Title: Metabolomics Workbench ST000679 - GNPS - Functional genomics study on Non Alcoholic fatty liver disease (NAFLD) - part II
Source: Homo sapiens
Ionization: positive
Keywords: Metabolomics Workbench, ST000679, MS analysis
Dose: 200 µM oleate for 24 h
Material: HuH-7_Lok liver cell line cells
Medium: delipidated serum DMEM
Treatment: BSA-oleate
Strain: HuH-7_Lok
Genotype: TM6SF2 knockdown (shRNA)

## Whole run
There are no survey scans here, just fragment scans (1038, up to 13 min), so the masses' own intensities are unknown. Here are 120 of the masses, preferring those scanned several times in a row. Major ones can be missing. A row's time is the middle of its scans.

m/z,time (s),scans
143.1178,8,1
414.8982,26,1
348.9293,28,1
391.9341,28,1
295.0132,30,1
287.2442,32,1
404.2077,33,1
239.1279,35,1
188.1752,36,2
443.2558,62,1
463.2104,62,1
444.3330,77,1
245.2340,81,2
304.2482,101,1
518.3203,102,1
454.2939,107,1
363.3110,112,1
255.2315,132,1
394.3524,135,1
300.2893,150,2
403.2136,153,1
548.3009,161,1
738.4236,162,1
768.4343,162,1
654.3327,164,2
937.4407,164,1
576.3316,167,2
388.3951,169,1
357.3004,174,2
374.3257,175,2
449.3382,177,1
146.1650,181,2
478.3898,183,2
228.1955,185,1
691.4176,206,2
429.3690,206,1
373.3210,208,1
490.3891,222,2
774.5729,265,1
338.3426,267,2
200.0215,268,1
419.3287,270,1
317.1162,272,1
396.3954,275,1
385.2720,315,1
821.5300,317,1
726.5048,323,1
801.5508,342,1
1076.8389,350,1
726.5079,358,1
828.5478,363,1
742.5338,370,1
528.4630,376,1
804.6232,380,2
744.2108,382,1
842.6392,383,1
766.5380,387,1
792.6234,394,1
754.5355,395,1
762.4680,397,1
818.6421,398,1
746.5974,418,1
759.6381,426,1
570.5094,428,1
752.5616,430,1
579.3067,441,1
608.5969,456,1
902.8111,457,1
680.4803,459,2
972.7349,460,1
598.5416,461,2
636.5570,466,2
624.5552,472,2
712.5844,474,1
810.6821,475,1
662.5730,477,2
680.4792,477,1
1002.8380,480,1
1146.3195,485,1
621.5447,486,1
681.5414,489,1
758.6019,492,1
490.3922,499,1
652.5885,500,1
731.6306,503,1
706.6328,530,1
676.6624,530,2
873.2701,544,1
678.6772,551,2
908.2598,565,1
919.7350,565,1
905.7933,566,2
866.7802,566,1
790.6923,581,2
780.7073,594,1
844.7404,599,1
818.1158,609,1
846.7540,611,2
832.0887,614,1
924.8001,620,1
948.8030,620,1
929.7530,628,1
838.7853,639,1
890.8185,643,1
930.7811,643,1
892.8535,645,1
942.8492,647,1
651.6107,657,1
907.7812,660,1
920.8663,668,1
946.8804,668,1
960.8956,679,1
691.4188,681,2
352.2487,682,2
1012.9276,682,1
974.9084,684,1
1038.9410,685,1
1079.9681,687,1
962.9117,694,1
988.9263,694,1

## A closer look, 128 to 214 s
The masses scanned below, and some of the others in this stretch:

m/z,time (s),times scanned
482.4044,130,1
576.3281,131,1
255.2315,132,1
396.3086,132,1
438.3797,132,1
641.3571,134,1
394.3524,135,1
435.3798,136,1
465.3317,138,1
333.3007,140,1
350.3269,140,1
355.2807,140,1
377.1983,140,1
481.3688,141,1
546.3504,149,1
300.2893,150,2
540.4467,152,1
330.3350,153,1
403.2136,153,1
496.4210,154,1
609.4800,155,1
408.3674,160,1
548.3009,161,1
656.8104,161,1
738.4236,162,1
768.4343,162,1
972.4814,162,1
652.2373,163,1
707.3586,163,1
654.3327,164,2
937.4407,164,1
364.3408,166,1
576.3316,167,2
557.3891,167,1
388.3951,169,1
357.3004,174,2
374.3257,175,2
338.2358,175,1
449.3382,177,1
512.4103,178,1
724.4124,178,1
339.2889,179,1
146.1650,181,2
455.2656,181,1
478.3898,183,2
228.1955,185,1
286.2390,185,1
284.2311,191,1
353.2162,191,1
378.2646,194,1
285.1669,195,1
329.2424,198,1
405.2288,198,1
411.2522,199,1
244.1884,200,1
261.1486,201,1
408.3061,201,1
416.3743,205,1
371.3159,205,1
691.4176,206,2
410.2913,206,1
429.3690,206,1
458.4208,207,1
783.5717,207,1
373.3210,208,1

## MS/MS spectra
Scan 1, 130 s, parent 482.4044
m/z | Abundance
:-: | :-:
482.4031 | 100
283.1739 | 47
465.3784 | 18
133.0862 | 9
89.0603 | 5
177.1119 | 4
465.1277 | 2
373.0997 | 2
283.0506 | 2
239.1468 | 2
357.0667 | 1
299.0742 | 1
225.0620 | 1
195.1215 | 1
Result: Likely formula C25H52O7 ([M+NH4]+, ion C25H56NO7+).
Possible structures for C25H52O7 [M+NH4]+ (probability):
CCCCCCCCCCCCCOCCOCCOCCOCCOCCOCCO, p=22%
CCCCCCCCCCCC(C)OCCOCCOCCOCCOCCOCCO (in silico), p=10%
none of these, p=68%
Assigned peaks:
283.1739 C12H27O7+ (C13H29N lost)
465.3784 C25H53O7+ (NH3 lost)
482.4031 precursor

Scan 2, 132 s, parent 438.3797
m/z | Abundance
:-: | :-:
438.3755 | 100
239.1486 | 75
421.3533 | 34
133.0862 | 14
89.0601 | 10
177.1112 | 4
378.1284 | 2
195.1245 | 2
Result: Neutral losses: NH3 to 421.3533. Small ions: 89.0601 C4H9O2+. Formula: undetermined. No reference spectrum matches.

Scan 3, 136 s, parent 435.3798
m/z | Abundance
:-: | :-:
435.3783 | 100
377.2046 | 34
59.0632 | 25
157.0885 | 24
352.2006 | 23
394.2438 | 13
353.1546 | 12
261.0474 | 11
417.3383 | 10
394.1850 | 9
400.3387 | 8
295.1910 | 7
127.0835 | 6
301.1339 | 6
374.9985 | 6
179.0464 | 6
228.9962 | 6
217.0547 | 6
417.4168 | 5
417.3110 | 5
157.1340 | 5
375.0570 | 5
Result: Composition C23H51N2O5+; not identified further. This ion alone may not settle the call.

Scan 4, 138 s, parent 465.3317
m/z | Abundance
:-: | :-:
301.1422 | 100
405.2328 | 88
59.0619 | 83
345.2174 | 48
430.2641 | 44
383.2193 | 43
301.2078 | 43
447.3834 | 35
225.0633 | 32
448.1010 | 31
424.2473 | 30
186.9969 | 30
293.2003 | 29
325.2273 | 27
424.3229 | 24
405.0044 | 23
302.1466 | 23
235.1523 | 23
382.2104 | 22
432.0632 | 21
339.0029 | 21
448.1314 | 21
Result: Formula: undetermined. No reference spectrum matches.

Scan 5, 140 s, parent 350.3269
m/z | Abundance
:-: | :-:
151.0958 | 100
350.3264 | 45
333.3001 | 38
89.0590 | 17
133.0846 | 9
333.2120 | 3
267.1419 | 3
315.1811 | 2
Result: Tentatively 2-[2-(2-tridecoxyethoxy)ethoxy]ethanol, CCCCCCCCCCCCCOCCOCCOCCO or a related isomer (C19H40O4, [M+NH4]+).
Assigned peaks:
151.0958 C6H15O4+ (C13H29N lost)
333.3001 C19H41O4+ (NH3 lost)
350.3264 precursor

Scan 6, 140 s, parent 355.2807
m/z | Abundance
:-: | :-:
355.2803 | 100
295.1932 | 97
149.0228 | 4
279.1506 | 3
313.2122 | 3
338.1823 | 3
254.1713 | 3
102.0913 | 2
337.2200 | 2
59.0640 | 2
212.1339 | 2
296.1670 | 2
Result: Elutes with scan 5, and the two masses fit one molecule, C19H40O4, as [M+NH4]+ there and [M+Na]+ here. So this ion is probably C19H40NaO4+.

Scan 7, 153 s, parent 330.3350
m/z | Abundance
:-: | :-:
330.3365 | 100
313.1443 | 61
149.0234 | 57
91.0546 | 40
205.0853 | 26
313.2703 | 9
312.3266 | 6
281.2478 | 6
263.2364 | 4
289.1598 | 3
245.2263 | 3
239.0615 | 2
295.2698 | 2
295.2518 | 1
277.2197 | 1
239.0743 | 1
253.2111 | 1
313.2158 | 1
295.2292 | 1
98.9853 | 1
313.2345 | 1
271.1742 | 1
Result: Tentative composition C20H44NO2+. Much of the strong signal is not assigned to this ion.

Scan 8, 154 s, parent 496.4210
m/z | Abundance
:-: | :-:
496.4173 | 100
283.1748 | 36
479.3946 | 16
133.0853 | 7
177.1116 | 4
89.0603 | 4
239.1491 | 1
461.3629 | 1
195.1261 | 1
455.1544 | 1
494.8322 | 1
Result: Neutral losses: NH3 to 479.3946. Small ions: 89.0603 C4H9O2+. Formula: undetermined. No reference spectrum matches.

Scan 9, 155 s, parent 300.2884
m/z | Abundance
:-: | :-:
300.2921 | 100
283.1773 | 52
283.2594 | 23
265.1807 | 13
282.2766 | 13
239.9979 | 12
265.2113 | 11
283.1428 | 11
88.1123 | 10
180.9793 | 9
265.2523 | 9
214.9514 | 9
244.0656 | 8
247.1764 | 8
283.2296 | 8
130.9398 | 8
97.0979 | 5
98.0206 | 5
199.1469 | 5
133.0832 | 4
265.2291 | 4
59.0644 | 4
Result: Tentative composition C18H38NO2+.

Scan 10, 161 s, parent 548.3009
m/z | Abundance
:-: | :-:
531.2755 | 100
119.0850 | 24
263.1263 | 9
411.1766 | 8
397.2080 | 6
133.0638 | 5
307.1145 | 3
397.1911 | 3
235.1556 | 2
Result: Tentative composition C33H42NO6+.
Assigned peaks:
119.0850 C9H11+
531.2755 C33H39O6+ (NH3 lost)

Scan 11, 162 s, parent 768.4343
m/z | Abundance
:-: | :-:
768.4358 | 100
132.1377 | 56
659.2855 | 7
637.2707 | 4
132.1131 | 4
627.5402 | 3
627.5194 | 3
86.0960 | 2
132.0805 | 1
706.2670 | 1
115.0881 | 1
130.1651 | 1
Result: Small ions: 132.1377 C7H18NO+, 132.1131 C5H14N3O+. Formula: undetermined. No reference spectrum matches.

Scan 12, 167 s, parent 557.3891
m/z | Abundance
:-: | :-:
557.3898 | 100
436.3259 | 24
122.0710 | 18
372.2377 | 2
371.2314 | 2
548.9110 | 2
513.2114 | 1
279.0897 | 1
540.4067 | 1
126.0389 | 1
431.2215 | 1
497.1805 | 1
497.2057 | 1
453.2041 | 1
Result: Likely formula C32H53N4O2S ([M]+, ion C32H53N4O2S+). Likely class: Diazines.
Possible structures for C32H53N4O2S [M]+ (probability):
CCCCCCCCC=CCCCCCCCCCC(=O)OCCc1sc[n+](Cc2cnc(C)nc2N)c1C (in silico), p=12%
CCCCCCCCC=CCCCCCCCCCC(=O)Nc1nc(C)ncc1C[n+]1csc(CCO)c1C (in silico), p=8%
none of these, p=80%
Assigned peaks:
122.0710 C6H8N3+
372.2377 C23H34NOS+ (C9H19N3O lost)
436.3259 C26H46NO2S+ (C6H7N3 lost)
557.3898 precursor

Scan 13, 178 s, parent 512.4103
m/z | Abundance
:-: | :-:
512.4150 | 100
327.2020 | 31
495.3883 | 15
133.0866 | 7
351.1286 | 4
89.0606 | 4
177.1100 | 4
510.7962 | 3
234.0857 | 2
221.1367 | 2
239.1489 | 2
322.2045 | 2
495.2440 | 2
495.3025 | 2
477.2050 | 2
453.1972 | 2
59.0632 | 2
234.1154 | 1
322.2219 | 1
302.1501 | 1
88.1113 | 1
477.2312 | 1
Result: Small ions: 133.0866 C6H13O3+, 89.0606 C4H9O2+. Often a marker: 133.0866 (polyethylene glycol unit); isomers are possible. Formula: undetermined. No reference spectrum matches.

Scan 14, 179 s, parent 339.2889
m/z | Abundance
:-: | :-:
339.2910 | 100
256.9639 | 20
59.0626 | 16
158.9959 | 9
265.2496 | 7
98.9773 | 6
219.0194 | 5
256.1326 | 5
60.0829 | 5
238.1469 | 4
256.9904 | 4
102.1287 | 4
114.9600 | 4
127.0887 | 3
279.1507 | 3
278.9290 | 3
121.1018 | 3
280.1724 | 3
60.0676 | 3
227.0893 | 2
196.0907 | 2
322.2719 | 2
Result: Small ions: 121.1018 C9H13+, 102.1287 C6H16N+. Formula: undetermined. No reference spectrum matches.

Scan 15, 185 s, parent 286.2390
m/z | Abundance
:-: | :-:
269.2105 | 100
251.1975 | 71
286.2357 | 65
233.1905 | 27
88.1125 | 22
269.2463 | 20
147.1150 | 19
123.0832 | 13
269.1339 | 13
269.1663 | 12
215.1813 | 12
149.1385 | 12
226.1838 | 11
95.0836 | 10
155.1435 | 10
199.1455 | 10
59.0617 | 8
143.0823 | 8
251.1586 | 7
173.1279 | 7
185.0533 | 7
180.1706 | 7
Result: Small ions: 155.1435 C10H19O+, 88.1125 C5H14N+. Formula: undetermined. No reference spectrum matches.

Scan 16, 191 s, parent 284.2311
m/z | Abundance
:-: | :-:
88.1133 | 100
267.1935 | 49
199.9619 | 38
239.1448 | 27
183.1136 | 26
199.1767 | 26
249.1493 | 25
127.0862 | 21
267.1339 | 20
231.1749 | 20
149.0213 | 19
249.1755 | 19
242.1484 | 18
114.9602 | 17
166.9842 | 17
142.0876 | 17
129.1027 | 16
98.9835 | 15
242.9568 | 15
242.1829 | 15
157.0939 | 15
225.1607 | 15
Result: Formula: undetermined. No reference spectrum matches.

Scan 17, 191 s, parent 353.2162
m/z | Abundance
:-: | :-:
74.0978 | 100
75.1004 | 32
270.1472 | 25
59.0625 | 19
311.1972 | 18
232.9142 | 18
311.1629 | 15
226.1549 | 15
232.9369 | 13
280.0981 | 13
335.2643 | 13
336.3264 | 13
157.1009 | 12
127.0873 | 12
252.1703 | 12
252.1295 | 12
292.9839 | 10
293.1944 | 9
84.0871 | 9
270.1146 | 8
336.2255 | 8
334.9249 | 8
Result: Small ions: 127.0873 C6H11N2O+. Formula: undetermined. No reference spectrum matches.

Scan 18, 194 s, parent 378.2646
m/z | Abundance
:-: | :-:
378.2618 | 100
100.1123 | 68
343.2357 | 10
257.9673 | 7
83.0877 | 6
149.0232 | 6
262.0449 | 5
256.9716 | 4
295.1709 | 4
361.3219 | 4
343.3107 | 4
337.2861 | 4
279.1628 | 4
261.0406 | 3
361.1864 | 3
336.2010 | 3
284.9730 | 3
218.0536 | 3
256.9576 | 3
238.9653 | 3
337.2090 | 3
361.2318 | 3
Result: Tentative composition C22H36NO4+.
Assigned peaks:
100.1123 C6H14N+
149.0232 C8H5O3+
378.2618 precursor

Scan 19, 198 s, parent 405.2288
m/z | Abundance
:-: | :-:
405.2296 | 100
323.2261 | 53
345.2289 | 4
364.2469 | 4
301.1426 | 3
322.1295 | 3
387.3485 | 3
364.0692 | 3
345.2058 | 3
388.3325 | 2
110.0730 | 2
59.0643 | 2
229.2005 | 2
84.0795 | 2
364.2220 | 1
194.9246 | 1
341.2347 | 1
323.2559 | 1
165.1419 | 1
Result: Ranked ion formulas (unconfirmed): C24H29N4O2+ 0.10. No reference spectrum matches.

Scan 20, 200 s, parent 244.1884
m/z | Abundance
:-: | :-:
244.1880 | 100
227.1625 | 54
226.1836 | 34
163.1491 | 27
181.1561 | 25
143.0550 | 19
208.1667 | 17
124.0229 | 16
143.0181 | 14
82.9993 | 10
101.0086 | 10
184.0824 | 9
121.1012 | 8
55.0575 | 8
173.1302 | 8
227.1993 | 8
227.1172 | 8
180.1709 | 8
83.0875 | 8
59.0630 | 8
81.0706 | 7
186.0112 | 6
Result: Neutral losses: NH3 to 227.1625, 2 H2O to 208.1667. Formula: undetermined. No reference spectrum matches.

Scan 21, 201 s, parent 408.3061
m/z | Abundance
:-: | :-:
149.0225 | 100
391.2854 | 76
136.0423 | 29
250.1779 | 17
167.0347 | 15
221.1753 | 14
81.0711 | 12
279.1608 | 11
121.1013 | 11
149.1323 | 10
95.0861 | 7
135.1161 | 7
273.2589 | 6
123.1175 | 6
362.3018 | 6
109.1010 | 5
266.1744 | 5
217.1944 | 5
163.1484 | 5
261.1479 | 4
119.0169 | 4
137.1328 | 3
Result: Small ions: 149.1323 C11H17+, 123.1175 C9H15+, 121.1013 C9H13+, 109.1010 C8H13+, 95.0861 C7H11+. Formula: undetermined. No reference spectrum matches.

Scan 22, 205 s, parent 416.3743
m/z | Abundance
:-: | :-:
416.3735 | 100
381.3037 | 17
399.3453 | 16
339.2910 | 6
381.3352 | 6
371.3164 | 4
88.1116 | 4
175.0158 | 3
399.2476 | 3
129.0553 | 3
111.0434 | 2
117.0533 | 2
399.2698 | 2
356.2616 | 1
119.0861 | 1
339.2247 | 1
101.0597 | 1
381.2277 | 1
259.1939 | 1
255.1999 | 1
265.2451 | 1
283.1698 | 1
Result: Tentative composition C24H50NO4+. A better scan would help confirm this.
Possible structures for C24H46O4 [M+NH4]+ (probability):
Dilauroyl peroxide, CCCCCCCCCCCC(=O)OOC(=O)CCCCCCCCCCC, p=28%
3,3,18,18-tetramethylicosanedioic acid, CC(C)(CCCCCCCCCCCCCCC(C)(C)CC(=O)O)CC(=O)O, p=9%
6-octadecoxy-6-oxohexanoic acid, CCCCCCCCCCCCCCCCCCOC(=O)CCCCC(=O)O, p=5%
6-(2,15-dimethylhexadecan-8-yloxy)-6-oxohexanoic acid, CC(C)CCCCCCC(CCCCCC(C)C)OC(=O)CCCCC(=O)O, p=3%
none of these, p=55%
Assigned peaks:
88.1116 C5H14N+
101.0597 C5H9O2+
111.0434 C6H7O2+
119.0861 C9H11+
129.0553 C6H9O3+
339.2910 C21H39O3+
371.3164 C22H43O4+ (C2H7N lost)
381.3352 C24H45O3+ (H2O + NH3 lost)
399.3453 C24H47O4+ (NH3 lost)
416.3735 precursor

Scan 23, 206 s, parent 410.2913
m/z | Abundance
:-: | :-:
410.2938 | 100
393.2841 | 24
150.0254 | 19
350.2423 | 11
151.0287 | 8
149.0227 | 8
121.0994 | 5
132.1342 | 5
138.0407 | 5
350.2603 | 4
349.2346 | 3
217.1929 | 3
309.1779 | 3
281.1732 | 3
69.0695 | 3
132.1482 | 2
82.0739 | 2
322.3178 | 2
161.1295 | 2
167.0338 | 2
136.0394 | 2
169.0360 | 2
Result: Small ions: 69.0695 C5H9+. Formula: undetermined. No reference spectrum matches.

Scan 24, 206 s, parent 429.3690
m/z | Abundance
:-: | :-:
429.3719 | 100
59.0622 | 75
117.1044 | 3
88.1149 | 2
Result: Tentative composition C24H49N2O4+. This ion alone may not settle the call.

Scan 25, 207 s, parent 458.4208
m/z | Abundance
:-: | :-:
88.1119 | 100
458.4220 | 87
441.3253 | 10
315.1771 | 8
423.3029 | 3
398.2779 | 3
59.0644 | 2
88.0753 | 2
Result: Small ions: 88.1119 C5H14N+. Ranked ion formulas (unconfirmed): C27H56NO4+ 0.66. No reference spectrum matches.

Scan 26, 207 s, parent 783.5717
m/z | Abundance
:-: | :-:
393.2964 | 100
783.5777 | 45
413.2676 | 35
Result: Likely formula C46H80O8 ([M+Na]+, ion C46H80NaO8+).
Assigned peaks:
393.2964 C22H42NaO4+
783.5777 precursor

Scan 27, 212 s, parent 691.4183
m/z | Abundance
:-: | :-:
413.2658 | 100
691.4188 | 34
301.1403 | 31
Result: Composition C40H60NaO8+; not identified further.
Assigned peaks:
301.1403 C16H22NaO4+
413.2658 C24H38NaO4+
691.4188 precursor

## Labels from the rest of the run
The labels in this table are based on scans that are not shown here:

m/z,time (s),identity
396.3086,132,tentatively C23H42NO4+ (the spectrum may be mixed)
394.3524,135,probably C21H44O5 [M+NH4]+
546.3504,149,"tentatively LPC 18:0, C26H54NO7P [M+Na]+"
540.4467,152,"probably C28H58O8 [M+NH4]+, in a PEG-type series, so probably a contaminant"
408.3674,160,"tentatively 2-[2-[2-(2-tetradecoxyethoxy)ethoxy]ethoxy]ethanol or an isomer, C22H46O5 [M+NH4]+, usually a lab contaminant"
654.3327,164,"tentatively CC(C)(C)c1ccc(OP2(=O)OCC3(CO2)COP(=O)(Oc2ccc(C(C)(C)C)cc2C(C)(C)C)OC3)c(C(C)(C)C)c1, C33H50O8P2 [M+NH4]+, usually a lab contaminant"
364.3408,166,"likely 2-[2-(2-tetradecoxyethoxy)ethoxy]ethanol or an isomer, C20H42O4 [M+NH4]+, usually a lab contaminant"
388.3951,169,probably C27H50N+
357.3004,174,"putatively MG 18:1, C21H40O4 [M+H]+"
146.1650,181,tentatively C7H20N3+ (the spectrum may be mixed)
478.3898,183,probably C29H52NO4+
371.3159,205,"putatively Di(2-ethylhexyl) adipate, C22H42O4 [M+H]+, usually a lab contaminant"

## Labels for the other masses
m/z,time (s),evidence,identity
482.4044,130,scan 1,probably C25H52O7 [M+NH4]+
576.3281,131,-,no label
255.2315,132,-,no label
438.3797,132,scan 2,no label
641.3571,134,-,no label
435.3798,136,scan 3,probably C23H51N2O5+
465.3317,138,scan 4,no label
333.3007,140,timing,"probably [M+H]+ of the molecule that gives 350.3269 (tentatively 2-[2-(2-tridecoxyethoxy)ethoxy]ethanol or an isomer), usually a lab contaminant"
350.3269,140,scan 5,"tentatively 2-[2-(2-tridecoxyethoxy)ethoxy]ethanol or an isomer, C19H40O4 [M+NH4]+, usually a lab contaminant"
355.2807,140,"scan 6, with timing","probably [M+Na]+ of the molecule that gives 350.3269 (tentatively 2-[2-(2-tridecoxyethoxy)ethoxy]ethanol or an isomer), usually a lab contaminant"
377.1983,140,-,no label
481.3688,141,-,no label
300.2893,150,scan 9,tentatively C18H38NO2+
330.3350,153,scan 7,tentatively C20H44NO2+ (the spectrum may be mixed)
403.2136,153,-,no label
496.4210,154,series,"probably a PEG-type polymer or detergent, in a series 44.026 Da apart in neutral mass"
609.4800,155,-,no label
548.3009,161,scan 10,tentatively C33H42NO6+
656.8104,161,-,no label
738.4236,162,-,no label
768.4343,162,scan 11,no label
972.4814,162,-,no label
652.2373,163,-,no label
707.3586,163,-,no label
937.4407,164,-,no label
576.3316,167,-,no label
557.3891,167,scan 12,probably C32H53N4O2S [M]+
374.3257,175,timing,probably [M+NH4]+ of the molecule that gives 357.3004 (putatively MG 18:1)
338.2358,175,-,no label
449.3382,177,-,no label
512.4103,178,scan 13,no label
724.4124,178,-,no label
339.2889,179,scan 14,no label
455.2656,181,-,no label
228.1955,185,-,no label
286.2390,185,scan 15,no label
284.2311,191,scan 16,no label
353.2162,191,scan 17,no label
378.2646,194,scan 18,tentatively C22H36NO4+
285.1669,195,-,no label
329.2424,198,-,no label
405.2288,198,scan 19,no label
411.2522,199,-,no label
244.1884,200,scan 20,no label
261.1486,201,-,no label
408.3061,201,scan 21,no label
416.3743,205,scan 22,tentatively C24H50NO4+
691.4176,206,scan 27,C40H60NaO8+
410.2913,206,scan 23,no label
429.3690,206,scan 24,tentatively C24H49N2O4+
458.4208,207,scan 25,no label
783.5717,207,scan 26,probably C46H80O8 [M+Na]+
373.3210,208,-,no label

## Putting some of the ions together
- At 140 s, 3 masses probably come from one molecule, tentatively 2-[2-(2-tridecoxyethoxy)ethoxy]ethanol or an isomer (C19H40O4), usually a lab contaminant: 350.3269 [M+NH4]+, 333.3007 [M+H]+ and 355.2807 [M+Na]+.
- At 174 s, 2 masses probably come from one molecule, putatively MG 18:1 (C21H40O4): 357.3004 [M+H]+ and 374.3257 [M+NH4]+.